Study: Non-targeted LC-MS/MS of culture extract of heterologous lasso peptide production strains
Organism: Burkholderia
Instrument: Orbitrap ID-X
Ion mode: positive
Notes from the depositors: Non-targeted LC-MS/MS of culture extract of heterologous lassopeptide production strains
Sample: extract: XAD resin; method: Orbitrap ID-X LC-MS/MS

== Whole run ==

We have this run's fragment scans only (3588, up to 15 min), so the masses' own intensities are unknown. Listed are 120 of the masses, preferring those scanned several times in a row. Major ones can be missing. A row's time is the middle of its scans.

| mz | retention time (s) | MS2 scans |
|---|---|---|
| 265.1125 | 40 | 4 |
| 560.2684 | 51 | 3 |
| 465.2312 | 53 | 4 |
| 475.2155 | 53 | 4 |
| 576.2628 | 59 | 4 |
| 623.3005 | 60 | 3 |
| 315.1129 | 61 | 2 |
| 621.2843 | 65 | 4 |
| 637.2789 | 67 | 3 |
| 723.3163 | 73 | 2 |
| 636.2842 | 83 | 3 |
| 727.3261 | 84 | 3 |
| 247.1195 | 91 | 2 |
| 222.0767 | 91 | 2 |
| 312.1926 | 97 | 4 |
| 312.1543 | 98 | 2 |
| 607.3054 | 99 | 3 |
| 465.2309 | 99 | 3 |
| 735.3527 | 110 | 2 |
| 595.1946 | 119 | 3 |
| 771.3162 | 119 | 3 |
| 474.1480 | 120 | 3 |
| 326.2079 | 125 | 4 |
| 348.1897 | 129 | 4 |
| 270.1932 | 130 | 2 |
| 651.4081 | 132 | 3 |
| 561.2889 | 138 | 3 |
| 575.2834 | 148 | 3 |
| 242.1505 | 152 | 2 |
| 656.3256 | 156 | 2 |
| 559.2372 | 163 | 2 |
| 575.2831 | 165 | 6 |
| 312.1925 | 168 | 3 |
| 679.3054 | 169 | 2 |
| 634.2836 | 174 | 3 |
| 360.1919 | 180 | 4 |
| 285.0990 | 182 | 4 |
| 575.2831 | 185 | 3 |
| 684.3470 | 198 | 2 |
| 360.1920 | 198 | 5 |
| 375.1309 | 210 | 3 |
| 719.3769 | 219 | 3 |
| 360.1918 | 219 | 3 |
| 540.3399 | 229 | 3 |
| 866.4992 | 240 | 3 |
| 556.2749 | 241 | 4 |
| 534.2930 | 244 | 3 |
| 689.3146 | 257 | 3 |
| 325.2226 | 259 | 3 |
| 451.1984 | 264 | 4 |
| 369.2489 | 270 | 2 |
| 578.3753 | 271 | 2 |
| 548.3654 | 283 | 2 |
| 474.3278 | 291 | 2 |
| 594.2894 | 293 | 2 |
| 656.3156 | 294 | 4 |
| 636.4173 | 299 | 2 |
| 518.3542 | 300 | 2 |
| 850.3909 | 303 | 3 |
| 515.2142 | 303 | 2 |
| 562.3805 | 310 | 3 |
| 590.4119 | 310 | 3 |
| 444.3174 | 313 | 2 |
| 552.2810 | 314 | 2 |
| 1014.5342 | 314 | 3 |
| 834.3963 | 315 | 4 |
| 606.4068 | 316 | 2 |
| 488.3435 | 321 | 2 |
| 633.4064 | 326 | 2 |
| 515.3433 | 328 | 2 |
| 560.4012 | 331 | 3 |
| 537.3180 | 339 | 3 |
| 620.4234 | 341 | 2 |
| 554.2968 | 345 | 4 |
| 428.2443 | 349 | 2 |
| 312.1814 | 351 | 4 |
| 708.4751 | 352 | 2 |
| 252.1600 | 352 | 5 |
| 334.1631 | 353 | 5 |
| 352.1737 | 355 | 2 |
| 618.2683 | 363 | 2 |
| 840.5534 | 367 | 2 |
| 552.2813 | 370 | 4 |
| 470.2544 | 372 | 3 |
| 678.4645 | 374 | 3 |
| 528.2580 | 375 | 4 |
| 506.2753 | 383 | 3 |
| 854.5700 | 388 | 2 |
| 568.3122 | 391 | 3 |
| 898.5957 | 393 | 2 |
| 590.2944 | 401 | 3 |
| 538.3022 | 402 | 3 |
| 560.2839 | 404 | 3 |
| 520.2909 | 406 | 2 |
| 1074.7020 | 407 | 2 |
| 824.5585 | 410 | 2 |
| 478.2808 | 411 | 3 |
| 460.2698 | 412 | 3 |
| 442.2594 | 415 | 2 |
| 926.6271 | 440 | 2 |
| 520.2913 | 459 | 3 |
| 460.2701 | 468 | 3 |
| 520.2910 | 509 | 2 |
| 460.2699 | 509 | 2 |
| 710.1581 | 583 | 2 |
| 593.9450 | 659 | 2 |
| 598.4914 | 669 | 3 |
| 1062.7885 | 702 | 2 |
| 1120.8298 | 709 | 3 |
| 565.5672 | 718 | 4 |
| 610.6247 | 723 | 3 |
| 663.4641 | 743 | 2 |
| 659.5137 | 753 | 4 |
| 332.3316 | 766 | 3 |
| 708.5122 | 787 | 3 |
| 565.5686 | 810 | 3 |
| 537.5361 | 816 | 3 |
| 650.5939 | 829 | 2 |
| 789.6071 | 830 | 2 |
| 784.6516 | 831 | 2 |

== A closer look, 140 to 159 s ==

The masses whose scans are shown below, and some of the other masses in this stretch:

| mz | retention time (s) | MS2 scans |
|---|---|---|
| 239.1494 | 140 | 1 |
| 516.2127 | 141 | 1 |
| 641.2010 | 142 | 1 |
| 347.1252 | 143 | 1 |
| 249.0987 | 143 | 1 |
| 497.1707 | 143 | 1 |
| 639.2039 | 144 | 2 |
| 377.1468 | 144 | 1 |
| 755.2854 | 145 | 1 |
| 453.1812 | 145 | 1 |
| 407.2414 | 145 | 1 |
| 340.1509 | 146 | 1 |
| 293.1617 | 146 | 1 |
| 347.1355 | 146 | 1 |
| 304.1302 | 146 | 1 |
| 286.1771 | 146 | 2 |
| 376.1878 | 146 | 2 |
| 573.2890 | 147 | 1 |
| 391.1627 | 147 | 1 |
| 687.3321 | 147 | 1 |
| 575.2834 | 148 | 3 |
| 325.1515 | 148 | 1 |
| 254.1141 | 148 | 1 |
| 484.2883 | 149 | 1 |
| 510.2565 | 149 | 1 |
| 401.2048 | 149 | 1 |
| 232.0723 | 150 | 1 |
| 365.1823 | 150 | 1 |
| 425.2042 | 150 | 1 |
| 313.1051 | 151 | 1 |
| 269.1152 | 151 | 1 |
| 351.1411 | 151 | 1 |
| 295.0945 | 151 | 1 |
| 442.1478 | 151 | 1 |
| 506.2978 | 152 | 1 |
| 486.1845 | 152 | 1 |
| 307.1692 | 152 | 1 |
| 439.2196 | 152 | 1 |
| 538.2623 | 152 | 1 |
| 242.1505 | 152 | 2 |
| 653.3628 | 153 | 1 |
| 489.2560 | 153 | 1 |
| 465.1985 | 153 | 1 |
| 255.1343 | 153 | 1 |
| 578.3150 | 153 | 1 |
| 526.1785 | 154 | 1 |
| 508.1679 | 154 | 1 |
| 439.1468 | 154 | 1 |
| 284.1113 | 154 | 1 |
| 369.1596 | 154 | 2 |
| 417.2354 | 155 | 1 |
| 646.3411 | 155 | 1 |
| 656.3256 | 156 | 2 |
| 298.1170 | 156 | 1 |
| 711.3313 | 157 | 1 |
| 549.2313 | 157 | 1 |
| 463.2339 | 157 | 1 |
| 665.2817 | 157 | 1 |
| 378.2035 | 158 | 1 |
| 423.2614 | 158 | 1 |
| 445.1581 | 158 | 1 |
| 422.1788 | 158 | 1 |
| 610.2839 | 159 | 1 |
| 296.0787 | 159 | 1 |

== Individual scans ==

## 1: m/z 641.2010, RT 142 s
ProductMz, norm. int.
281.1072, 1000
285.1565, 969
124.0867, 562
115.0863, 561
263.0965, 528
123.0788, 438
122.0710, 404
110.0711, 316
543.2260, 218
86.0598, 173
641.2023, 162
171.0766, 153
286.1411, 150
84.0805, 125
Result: By mass alone: 171.0766 C7H11N2O3+, 124.0867 C6H10N3+, 122.0710 C6H8N3+, 115.0863 C5H11N2O+, 110.0711 C5H8N3+, 86.0598 C4H8NO+, 84.0805 C5H10N+. Often a marker: 110.0711 (histidine immonium); isomers are possible.

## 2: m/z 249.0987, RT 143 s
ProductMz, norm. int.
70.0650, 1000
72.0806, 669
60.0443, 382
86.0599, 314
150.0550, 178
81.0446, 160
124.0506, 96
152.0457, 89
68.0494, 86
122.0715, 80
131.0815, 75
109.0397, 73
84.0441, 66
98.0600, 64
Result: Ion C11H13N4O3+, likely [M+H]+ of C11H12N4O3; structure open. (p = 0.79).
Peaks: 152.0457 C6H6N3O2+ loss of C5H7NO | 150.0550 C8H8NO2+ loss of C3H5N3O | 124.0506 C5H6N3O+ loss of C6H7NO2 | 122.0715 C6H8N3+ loss of C5H5NO3 | 109.0397 C5H5N2O+ loss of C6H8N2O2 | 98.0600 C5H8NO+ loss of C6H5N3O2 | 86.0599 C4H8NO+ loss of C7H5N3O2 | 84.0441 C4H6NO+ loss of C7H7N3O2 | 81.0446 C4H5N2+ loss of C7H8N2O3 | 70.0650 C4H8N+ loss of C7H5N3O3 | 68.0494 C4H6N+ loss of C7H7N3O3 | 60.0443 C2H6NO+ loss of C9H7N3O2

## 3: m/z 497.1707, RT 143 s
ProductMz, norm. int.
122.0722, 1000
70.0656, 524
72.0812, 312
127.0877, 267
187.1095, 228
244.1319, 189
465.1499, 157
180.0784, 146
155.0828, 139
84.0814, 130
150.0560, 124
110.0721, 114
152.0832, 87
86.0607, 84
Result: By mass alone: 84.0814 C5H10N+, 72.0812 C4H10N+, 70.0656 C4H8N+. Often a marker: 70.0656 (proline immonium); isomers are possible.

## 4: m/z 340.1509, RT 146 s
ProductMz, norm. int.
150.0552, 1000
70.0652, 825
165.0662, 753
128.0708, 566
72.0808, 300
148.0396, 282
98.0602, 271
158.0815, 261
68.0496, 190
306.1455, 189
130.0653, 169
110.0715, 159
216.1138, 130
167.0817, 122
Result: Level 4: C15H21N3O6 | [M+H]+.
Peaks: 216.1138 C12H14N3O+ loss of C3H8O5 | 167.0817 C8H11N2O2+ loss of C7H11NO4 | 165.0662 C8H9N2O2+ loss of C7H13NO4 | 158.0815 C7H12NO3+ loss of C8H10N2O3 | 150.0552 C8H8NO2+ loss of C7H14N2O4 | 148.0396 C8H6NO2+ loss of C7H16N2O4 | 130.0653 C9H8N+ | 128.0708 C6H10NO2+ | 110.0715 C5H8N3+ | 98.0602 C5H8NO+ | 72.0808 C4H10N+ | 70.0652 C4H8N+ | 68.0496 C4H6N+

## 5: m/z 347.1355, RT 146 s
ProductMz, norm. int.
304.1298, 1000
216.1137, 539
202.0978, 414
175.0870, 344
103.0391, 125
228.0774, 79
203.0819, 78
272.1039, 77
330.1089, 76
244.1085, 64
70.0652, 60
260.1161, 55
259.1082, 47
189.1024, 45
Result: The ion is C16H19N4O5+. (p = 0.99).
Peaks: 330.1089 C16H16N3O5+ loss of NH3 | 304.1298 C15H18N3O4+ loss of HNCO | 272.1039 C14H14N3O3+ loss of C2H5NO2 | 259.1082 C14H15N2O3+ loss of C2H4N2O2 | 244.1085 C13H14N3O2+ loss of C3H5NO3 | 228.0774 C12H10N3O2+ loss of C4H9NO3 | 216.1137 C12H14N3O+ loss of C4H5NO4 | 203.0819 C11H11N2O2+ loss of C5H8N2O3 | 202.0978 C11H12N3O+ loss of C5H7NO4 | 189.1024 C11H13N2O+ loss of C5H6N2O4 | 175.0870 C10H11N2O+ loss of C6H8N2O4 | 103.0391 C4H7O3+ | 70.0652 C4H8N+

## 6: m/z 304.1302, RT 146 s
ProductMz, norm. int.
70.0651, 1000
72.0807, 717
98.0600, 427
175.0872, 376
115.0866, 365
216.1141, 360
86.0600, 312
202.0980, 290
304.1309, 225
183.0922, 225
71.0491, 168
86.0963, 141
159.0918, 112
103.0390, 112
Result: Losses from the precursor: C5H7NO3 to 175.0872. Tentative formulas, best first: C15H18N3O4+ 0.61. If right, neutral C15H17N3O4, [M+H]+. If C15H18N3O4+: peaks explained: 216.1141 C12H14N3O+, 202.0980 C11H12N3O+, 183.0922 C12H11N2+, 175.0872 C10H11N2O+, 159.0918 C10H11N2+, 115.0866 C5H11N2O+, 103.0390 C4H7O3+, 98.0600 C5H8NO+, 86.0963 C5H12N+, 86.0600 C4H8NO+, 72.0807 C4H10N+, 71.0491 C4H7O+, 70.0651 C4H8N+.

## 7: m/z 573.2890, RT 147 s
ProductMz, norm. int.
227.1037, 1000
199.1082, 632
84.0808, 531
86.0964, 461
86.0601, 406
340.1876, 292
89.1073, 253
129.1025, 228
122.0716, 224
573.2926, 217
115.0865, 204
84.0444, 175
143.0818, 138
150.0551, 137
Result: Ion C24H41N6O10+, likely [M+H]+ of C24H40N6O10; structure open. (p = 0.95).
Peaks: 573.2926 precursor | 340.1876 C16H26N3O5+ | 199.1082 C9H15N2O3+ | 150.0551 C8H8NO2+ | 143.0818 C6H11N2O2+ | 129.1025 C6H13N2O+ | 122.0716 C6H8N3+ | 115.0865 C5H11N2O+ | 89.1073 C4H13N2+ | 86.0964 C5H12N+ | 86.0601 C4H8NO+ | 84.0808 C5H10N+ | 84.0444 C4H6NO+

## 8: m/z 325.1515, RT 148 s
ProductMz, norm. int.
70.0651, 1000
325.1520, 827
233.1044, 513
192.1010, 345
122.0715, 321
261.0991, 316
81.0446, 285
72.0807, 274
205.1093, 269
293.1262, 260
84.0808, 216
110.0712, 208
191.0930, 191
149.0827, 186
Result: Losses from the precursor: C8H13NO5 to 122.0715. By mass alone: 122.0715 C6H8N3+, 110.0712 C5H8N3+, 84.0808 C5H10N+, 81.0446 C4H5N2+, 72.0807 C4H10N+, 70.0651 C4H8N+. Often a marker: 110.0712 (histidine immonium), 84.0808 (lysine or pipecolate immonium), 70.0651 (proline immonium); isomers are possible. Tentative formulas, best first: C14H21N4O5+ 0.40.

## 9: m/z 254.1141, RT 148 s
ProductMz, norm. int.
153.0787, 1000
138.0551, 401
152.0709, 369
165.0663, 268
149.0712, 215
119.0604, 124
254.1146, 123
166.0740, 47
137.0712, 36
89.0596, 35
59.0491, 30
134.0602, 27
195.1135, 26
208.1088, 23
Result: The ion is C11H16N3O4+. (p = 0.96). Class: Pyridines and derivatives.
Peaks: 254.1146 precursor | 165.0663 C8H9N2O2+ loss of C3H7NO2 | 153.0787 C8H11NO2+• | 152.0709 C8H10NO2+ loss of C3H6N2O2 | 149.0712 C8H9N2O+ loss of C3H7NO3 | 138.0551 C7H8NO2+ loss of C4H8N2O2 | 119.0604 C7H7N2+ loss of C4H9NO4

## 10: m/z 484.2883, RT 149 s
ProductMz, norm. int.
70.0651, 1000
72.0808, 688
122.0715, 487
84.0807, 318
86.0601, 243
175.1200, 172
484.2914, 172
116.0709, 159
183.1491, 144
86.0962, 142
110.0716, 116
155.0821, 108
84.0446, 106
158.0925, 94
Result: By mass alone: 158.0925 C6H12N3O2+, 155.0821 C7H11N2O2+, 122.0715 C6H8N3+, 116.0709 C5H10NO2+, 110.0716 C5H8N3+, 86.0962 C5H12N+, 86.0601 C4H8NO+, 84.0807 C5H10N+, 84.0446 C4H6NO+, 72.0808 C4H10N+, 70.0651 C4H8N+. Often a marker: 84.0807 (lysine or pipecolate immonium), 70.0651 (proline immonium); isomers are possible.

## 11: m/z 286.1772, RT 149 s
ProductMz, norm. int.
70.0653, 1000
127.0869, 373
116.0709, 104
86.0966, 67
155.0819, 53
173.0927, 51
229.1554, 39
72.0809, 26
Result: Ion C13H24N3O4+, likely [M+H]+ of C13H23N3O4; structure open. (p = 0.99).
Peaks: 173.0927 C7H13N2O3+ loss of C6H11NO | 155.0819 C7H11N2O2+ loss of C6H13NO2 | 127.0869 C6H11N2O+ loss of C7H13NO3 | 116.0709 C5H10NO2+ loss of C8H14N2O2 | 86.0966 C5H12N+ | 70.0653 C4H8N+
Candidates for C13H23N3O4 [M+H]+, with the chance of each: Gly-Pro-Ile, CCC(C)C(NC(=O)C1CCCN1C(=O)CN)C(=O)O: 0.16 | Gly-Pro-Leu, CC(C)CC(NC(=O)C1CCCN1C(=O)CN)C(=O)O: 0.10 | none of these: 0.74

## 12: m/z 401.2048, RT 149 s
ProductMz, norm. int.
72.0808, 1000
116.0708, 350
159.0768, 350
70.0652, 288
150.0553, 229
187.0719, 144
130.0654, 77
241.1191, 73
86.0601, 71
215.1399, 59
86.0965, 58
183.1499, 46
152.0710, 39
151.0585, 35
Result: Ion C17H29N4O7+, likely [M+H]+ of C17H28N4O7; structure open. (p = 0.96).
Peaks: 241.1191 C11H17N2O4+ loss of C6H12N2O3 | 215.1399 C10H19N2O3+ loss of C7H10N2O4 | 187.0719 C7H11N2O4+ | 183.1499 C10H19N2O+ | 159.0768 C6H11N2O3+ | 150.0553 C8H8NO2+ | 130.0654 C9H8N+ | 116.0708 C5H10NO2+ | 86.0965 C5H12N+ | 86.0601 C4H8NO+ | 72.0808 C4H10N+ | 70.0652 C4H8N+

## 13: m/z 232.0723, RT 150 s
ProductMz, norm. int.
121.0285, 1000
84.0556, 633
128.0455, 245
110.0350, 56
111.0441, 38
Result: Ion C11H10N3O3+, likely [M+H]+ of C11H9N3O3; structure open. (p = 0.76).
Peaks: 128.0455 C4H6N3O2+ loss of C7H4O | 121.0285 C7H5O2+ loss of C4H5N3O | 110.0350 C4H4N3O+ loss of C7H6O2 | 84.0556 C3H6N3+ loss of C8H4O3

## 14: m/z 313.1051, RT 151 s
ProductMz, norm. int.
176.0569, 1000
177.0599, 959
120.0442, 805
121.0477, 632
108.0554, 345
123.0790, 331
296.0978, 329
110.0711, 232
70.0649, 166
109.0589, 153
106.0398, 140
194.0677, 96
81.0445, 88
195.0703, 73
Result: [M+H]+ of C14H12N6O3: Pteroic acid, Nc1nc(O)c2nc(CNc3ccc(C(=O)O)cc3)cnc2n1. (p = 0.96). Class: Pteridines and derivatives.
Peaks: 194.0677 C7H8N5O2+ loss of C7H5NO | 176.0569 C7H6N5O+ loss of C7H7NO2 | 123.0790 C6H9N3+• | 120.0442 C7H6NO+ loss of C7H7N5O2 | 110.0711 C5H8N3+ | 108.0554 C5H6N3+ | 106.0398 C5H4N3+ | 81.0445 C4H5N2+ | 70.0649 C4H8N+
Candidates for C14H12N6O3 [M+H]+, with the chance of each: Pteroic acid, Nc1nc(O)c2nc(CNc3ccc(C(=O)O)cc3)cnc2n1: 0.96 | none of these: 0.04

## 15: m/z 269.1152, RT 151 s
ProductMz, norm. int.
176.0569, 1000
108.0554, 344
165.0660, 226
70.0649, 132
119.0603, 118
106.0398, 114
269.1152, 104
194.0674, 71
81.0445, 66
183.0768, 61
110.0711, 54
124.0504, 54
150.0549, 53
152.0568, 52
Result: Ion C13H13N6O+, likely [M+H]+ of C13H12N6O; structure open. (p = 0.97). Class: Pteridines and derivatives.
Peaks: 269.1152 precursor | 176.0569 C7H6N5O+ loss of C6H7N | 152.0568 C5H6N5O+ loss of C8H7N | 124.0504 C5H6N3O+ loss of C8H7N3 | 119.0603 C7H7N2+ loss of C6H6N4O | 110.0711 C5H8N3+ loss of C8H5N3O | 108.0554 C5H6N3+ loss of C8H7N3O | 106.0398 C5H4N3+ loss of C8H9N3O | 81.0445 C4H5N2+ loss of C9H8N4O | 70.0649 C4H8N+ loss of C9H5N5O
Candidates for C13H12N6O [M+H]+, with the chance of each: 2-amino-6-(anilinomethyl)-3H-pteridin-4-one, Nc1nc(O)c2nc(CNc3ccccc3)cnc2n1 (in silico): 0.10 | none of these: 0.90

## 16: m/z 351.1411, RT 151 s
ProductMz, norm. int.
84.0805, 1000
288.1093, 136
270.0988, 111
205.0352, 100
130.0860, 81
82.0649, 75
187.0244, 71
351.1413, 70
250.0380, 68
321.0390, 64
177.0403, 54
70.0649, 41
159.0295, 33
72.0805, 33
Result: Ion C14H27N2O4S2+, likely [M+H]+ of C14H26N2O4S2; structure open. (p = 0.93).
Peaks: 351.1413 precursor | 288.1093 C13H22NO2S2+ loss of CH5NO2 | 270.0988 C13H20NOS2+ | 205.0352 C8H13O2S2+ loss of C6H14N2O2 | 187.0244 C8H11OS2+ loss of C6H16N2O3 | 177.0403 C7H13OS2+ loss of C7H14N2O3 | 130.0860 C6H12NO2+ | 84.0805 C5H10N+ | 82.0649 C5H8N+ | 70.0649 C4H8N+

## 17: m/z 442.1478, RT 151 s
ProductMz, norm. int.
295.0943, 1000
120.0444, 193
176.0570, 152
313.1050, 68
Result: [M+H]+ of C19H19N7O6: folic acid, Nc1nc(=O)c2nc(CNc3ccc(C(=O)NC(CCC(=O)O)C(=O)O)cc3)cnc2[nH]1. (p = 0.98). Class: Carboxylic acids and derivatives.
Peaks: 313.1050 C14H13N6O3+ loss of C5H7NO3 | 295.0943 C14H11N6O2+ loss of C5H9NO4 | 176.0570 C7H6N5O+ | 120.0444 C7H6NO+
Candidates for C19H19N7O6 [M+H]+, with the chance of each: folic acid, Nc1nc(=O)c2nc(CNc3ccc(C(=O)NC(CCC(=O)O)C(=O)O)cc3)cnc2[nH]1: 0.98 | none of these: 0.02

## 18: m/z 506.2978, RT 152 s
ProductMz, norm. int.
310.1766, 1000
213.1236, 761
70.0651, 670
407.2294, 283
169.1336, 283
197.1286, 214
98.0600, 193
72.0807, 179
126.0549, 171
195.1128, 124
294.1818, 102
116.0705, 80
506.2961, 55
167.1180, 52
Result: Ion C25H40N5O6+, likely [M+H]+ of C25H39N5O6; structure open. (p = 0.99). Class: Polypeptides.
Peaks: 506.2961 precursor | 407.2294 C20H31N4O5+ loss of C5H9NO | 310.1766 C15H24N3O4+ loss of C10H16N2O2 | 294.1818 C15H24N3O3+ | 213.1236 C10H17N2O3+ | 197.1286 C10H17N2O2+ | 195.1128 C10H15N2O2+ | 169.1336 C9H17N2O+ | 167.1180 C9H15N2O+ | 126.0549 C6H8NO2+ | 116.0705 C5H10NO2+ | 98.0600 C5H8NO+ | 72.0807 C4H10N+ | 70.0651 C4H8N+
Candidates for C25H39N5O6 [M+H]+, with the chance of each: CC(C)C(N)C(=O)N1CCCC1C(=O)N1CCCC1C(=O)N1CCCC1C(=O)N1CCCC1C(=O)O (in silico): 0.20 | CC(C)C(NC(=O)C1CCCN1)C(=O)N1CCCC1C(=O)N1CCCC1C(=O)N1CCCC1C(=O)O (in silico): 0.03 | none of these: 0.77

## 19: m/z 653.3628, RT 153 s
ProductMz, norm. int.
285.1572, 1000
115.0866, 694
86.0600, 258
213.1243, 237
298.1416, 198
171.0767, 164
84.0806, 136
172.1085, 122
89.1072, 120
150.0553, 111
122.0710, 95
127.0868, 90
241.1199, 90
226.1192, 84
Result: By mass alone: 172.1085 C7H14N3O2+, 171.0767 C7H11N2O3+, 127.0868 C6H11N2O+, 122.0710 C6H8N3+, 115.0866 C5H11N2O+, 89.1072 C4H13N2+, 86.0600 C4H8NO+, 84.0806 C5H10N+.

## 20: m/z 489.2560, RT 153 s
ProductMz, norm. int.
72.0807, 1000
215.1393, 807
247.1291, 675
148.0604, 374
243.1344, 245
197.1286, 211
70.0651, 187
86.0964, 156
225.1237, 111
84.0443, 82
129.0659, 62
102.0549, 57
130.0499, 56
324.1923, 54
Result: Ion C21H37N4O9+, likely [M+H]+ of C21H36N4O9; structure open. (p = 0.99). Class: Polypeptides.
Peaks: 324.1923 C16H26N3O4+ loss of C5H11NO5 | 247.1291 C10H19N2O5+ | 243.1344 C11H19N2O4+ | 225.1237 C11H17N2O3+ | 215.1393 C10H19N2O3+ | 197.1286 C10H17N2O2+ | 148.0604 C5H10NO4+ | 130.0499 C5H8NO3+ | 129.0659 C5H9N2O2+ | 102.0549 C4H8NO2+ | 86.0964 C5H12N+ | 84.0443 C4H6NO+ | 72.0807 C4H10N+ | 70.0651 C4H8N+
Candidates for C21H36N4O9 [M+H]+, with the chance of each: CC(C)CC(NC(=O)C(N)CCC(=O)O)C(=O)NC(C(=O)NC(CCC(=O)O)C(=O)O)C(C)C (in silico): 0.06 | CCC(C)C(NC(=O)C(N)CCC(=O)O)C(=O)NC(C(=O)NC(CCC(=O)O)C(=O)O)C(C)C (in silico): 0.04 | none of these: 0.90

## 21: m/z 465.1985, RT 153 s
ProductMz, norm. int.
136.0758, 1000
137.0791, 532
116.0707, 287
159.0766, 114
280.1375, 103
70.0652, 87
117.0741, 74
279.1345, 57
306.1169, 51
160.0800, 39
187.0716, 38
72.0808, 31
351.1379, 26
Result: Ion C21H29N4O8+, likely [M+H]+ of C21H28N4O8; structure open. (p = 0.96).
Peaks: 279.1345 C14H19N2O4+ loss of C7H10N2O4 | 159.0766 C6H11N2O3+ | 136.0758 C8H10NO+ | 116.0707 C5H10NO2+ | 70.0652 C4H8N+

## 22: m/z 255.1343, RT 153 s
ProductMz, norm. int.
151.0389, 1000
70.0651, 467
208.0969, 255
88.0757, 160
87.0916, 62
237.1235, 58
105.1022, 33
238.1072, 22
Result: Ion C12H19N2O4+, likely [M+H]+ of C12H18N2O4; structure open. (p = 0.97). Class: Benzene and substituted derivatives.
Peaks: 237.1235 C12H17N2O3+ loss of H2O | 208.0969 C11H14NO3+ loss of CH5NO | 151.0389 C8H7O3+ loss of C4H12N2O | 88.0757 C4H10NO+ loss of C8H9NO3 | 87.0916 C4H11N2+ loss of C8H8O4 | 70.0651 C4H8N+ loss of C8H11NO4
Candidates for C12H18N2O4 [M+H]+, with the chance of each: N-(2-amino-3-hydroxybutyl)-2-hydroxy-3-methoxybenzamide, COc1cccc(C(=O)NCC(N)C(C)O)c1O: 0.13 | COc1cccc(C(=O)NCC(O)CCN)c1O (in silico): 0.08 | none of these: 0.79

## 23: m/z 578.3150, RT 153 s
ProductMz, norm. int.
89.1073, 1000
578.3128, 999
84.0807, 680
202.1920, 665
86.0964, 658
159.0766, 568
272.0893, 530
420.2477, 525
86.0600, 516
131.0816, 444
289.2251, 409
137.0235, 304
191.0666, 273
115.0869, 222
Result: Best ion formula, uncertain: C23H44N7O10+. (p = 0.56).
Peaks: 578.3128 precursor | 272.0893 C11H10N7O2+ | 202.1920 C10H24N3O+ | 191.0666 C6H11N2O5+ | 159.0766 C6H11N2O3+ | 137.0235 C7H5O3+ | 131.0816 C5H11N2O2+ | 115.0869 C5H11N2O+ | 89.1073 C4H13N2+ | 86.0964 C5H12N+ | 86.0600 C4H8NO+ | 84.0807 C5H10N+

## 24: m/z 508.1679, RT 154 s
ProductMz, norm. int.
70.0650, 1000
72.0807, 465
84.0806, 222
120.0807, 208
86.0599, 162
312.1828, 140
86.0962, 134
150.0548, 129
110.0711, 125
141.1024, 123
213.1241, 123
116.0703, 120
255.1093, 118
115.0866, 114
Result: Best ion formula, uncertain: C22H30N5O5S2+. (p = 0.52).
Peaks: 213.1241 C10H17N2O3+ | 150.0548 C8H8NO2+ | 141.1024 C7H13N2O+ | 120.0807 C8H10N+ | 116.0703 C5H10NO2+ | 115.0866 C5H11N2O+ | 110.0711 C5H8N3+ | 86.0962 C5H12N+ | 86.0599 C4H8NO+ | 84.0806 C5H10N+ | 72.0807 C4H10N+ | 70.0650 C4H8N+

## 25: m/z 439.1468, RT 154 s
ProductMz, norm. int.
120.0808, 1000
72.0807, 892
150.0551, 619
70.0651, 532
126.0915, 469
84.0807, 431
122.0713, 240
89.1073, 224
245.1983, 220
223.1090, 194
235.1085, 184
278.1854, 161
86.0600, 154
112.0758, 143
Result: Tentative formulas, best first: C18H23N4O9+ 0.52. If right, neutral C18H22N4O9, [M+H]+. If C18H23N4O9+: fragment formulas: 235.1085 C12H15N2O3+, 150.0551 C8H8NO2+, 126.0915 C7H12NO+, 122.0713 C6H8N3+, 120.0808 C8H10N+, 112.0758 C6H10NO+, 89.1073 C4H13N2+, 86.0600 C4H8NO+, 84.0807 C5H10N+, 72.0807 C4H10N+, 70.0651 C4H8N+.

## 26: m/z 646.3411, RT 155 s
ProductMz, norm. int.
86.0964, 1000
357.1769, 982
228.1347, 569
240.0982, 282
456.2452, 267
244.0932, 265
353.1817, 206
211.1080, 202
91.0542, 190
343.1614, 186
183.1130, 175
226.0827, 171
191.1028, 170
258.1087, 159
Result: Best ion formula, uncertain: C27H48N7O11+. (p = 0.54).
Peaks: 343.1614 C14H23N4O6+ | 258.1087 C10H16N3O5+ | 244.0932 C9H14N3O5+ | 240.0982 C10H14N3O4+ | 228.1347 C10H18N3O3+ | 211.1080 C10H15N2O3+ | 191.1028 C7H15N2O4+ | 183.1130 C9H15N2O2+ | 91.0542 C7H7+ | 86.0964 C5H12N+

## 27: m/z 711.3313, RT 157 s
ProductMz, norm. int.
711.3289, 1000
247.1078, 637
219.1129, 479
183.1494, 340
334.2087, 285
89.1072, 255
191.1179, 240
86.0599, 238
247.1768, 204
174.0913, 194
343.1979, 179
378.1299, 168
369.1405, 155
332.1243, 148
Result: By mass alone: 89.1072 C4H13N2+, 86.0599 C4H8NO+.

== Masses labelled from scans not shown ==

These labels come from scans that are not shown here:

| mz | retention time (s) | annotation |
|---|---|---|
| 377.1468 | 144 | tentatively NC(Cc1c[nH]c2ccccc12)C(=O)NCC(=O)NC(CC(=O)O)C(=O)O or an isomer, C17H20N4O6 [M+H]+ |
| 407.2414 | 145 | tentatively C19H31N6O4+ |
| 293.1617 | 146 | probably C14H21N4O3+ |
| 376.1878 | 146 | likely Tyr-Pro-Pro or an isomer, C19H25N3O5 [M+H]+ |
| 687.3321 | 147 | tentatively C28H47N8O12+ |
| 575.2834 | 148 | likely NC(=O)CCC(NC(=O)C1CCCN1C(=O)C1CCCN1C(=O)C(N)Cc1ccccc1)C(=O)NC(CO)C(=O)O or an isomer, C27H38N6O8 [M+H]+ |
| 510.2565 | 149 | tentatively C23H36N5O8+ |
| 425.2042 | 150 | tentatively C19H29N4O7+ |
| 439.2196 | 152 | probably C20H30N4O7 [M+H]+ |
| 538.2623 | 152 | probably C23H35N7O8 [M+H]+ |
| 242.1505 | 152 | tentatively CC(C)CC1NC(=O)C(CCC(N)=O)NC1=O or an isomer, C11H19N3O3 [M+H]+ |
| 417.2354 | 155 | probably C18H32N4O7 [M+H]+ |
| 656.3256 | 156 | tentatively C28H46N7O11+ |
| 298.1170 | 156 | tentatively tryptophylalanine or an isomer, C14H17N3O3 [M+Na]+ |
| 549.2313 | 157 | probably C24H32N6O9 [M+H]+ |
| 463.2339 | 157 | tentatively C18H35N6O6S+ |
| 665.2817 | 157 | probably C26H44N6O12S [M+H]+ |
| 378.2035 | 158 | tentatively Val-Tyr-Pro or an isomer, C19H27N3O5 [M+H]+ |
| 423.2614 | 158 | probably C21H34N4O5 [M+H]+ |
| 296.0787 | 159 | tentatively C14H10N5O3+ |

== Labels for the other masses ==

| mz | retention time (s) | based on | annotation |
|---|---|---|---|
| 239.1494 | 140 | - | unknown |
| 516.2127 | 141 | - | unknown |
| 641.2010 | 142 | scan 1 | unknown |
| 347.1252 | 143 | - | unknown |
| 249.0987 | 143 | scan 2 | probably C11H12N4O3 [M+H]+ |
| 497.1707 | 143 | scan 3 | unknown |
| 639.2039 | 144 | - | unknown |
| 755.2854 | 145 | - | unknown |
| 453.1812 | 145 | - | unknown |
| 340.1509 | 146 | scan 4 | probably C15H21N3O6 [M+H]+ |
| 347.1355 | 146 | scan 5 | C16H19N4O5+ |
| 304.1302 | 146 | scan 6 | unknown |
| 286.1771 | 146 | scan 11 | probably C13H23N3O4 [M+H]+ |
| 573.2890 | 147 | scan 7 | probably C24H40N6O10 [M+H]+ |
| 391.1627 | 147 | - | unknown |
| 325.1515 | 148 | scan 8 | unknown |
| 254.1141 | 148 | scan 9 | C11H16N3O4+ |
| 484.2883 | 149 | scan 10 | unknown |
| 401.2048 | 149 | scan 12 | probably C17H28N4O7 [M+H]+ |
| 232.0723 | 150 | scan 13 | probably C11H9N3O3 [M+H]+ |
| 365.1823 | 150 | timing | probably [M+H-2H2O]+ of the molecule that gives 401.2048 (C17H28N4O7) |
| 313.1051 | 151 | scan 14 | Pteroic acid, C14H12N6O3 [M+H]+ |
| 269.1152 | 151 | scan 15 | probably C13H12N6O [M+H]+ |
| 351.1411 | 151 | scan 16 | probably C14H26N2O4S2 [M+H]+ |
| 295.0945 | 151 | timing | probably [M+H-H2O]+ of the molecule that gives 313.1051 (Pteroic acid) |
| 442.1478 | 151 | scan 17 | folic acid, C19H19N7O6 [M+H]+ |
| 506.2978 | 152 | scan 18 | probably C25H39N5O6 [M+H]+ |
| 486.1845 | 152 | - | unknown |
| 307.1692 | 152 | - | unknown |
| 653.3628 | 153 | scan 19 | unknown |
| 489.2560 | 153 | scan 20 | probably C21H36N4O9 [M+H]+ |
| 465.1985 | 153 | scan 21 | probably C21H28N4O8 [M+H]+ |
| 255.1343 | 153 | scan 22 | probably C12H18N2O4 [M+H]+ |
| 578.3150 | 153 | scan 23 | tentatively C23H44N7O10+ |
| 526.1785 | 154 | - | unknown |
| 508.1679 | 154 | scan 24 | tentatively C22H30N5O5S2+ |
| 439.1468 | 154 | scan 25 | unknown |
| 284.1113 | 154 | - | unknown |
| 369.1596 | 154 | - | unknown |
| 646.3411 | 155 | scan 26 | tentatively C27H48N7O11+ |
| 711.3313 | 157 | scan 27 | unknown |
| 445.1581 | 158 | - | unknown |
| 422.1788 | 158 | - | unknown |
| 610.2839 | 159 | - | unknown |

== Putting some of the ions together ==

- At 149 s, 2 masses probably come from one molecule, C17H28N4O7: 401.2048 [M+H]+ and 365.1823 [M+H-2H2O]+.
- At 151 s, 2 masses probably come from one molecule, Pteroic acid (C14H12N6O3): 313.1051 [M+H]+ and 295.0945 [M+H-H2O]+.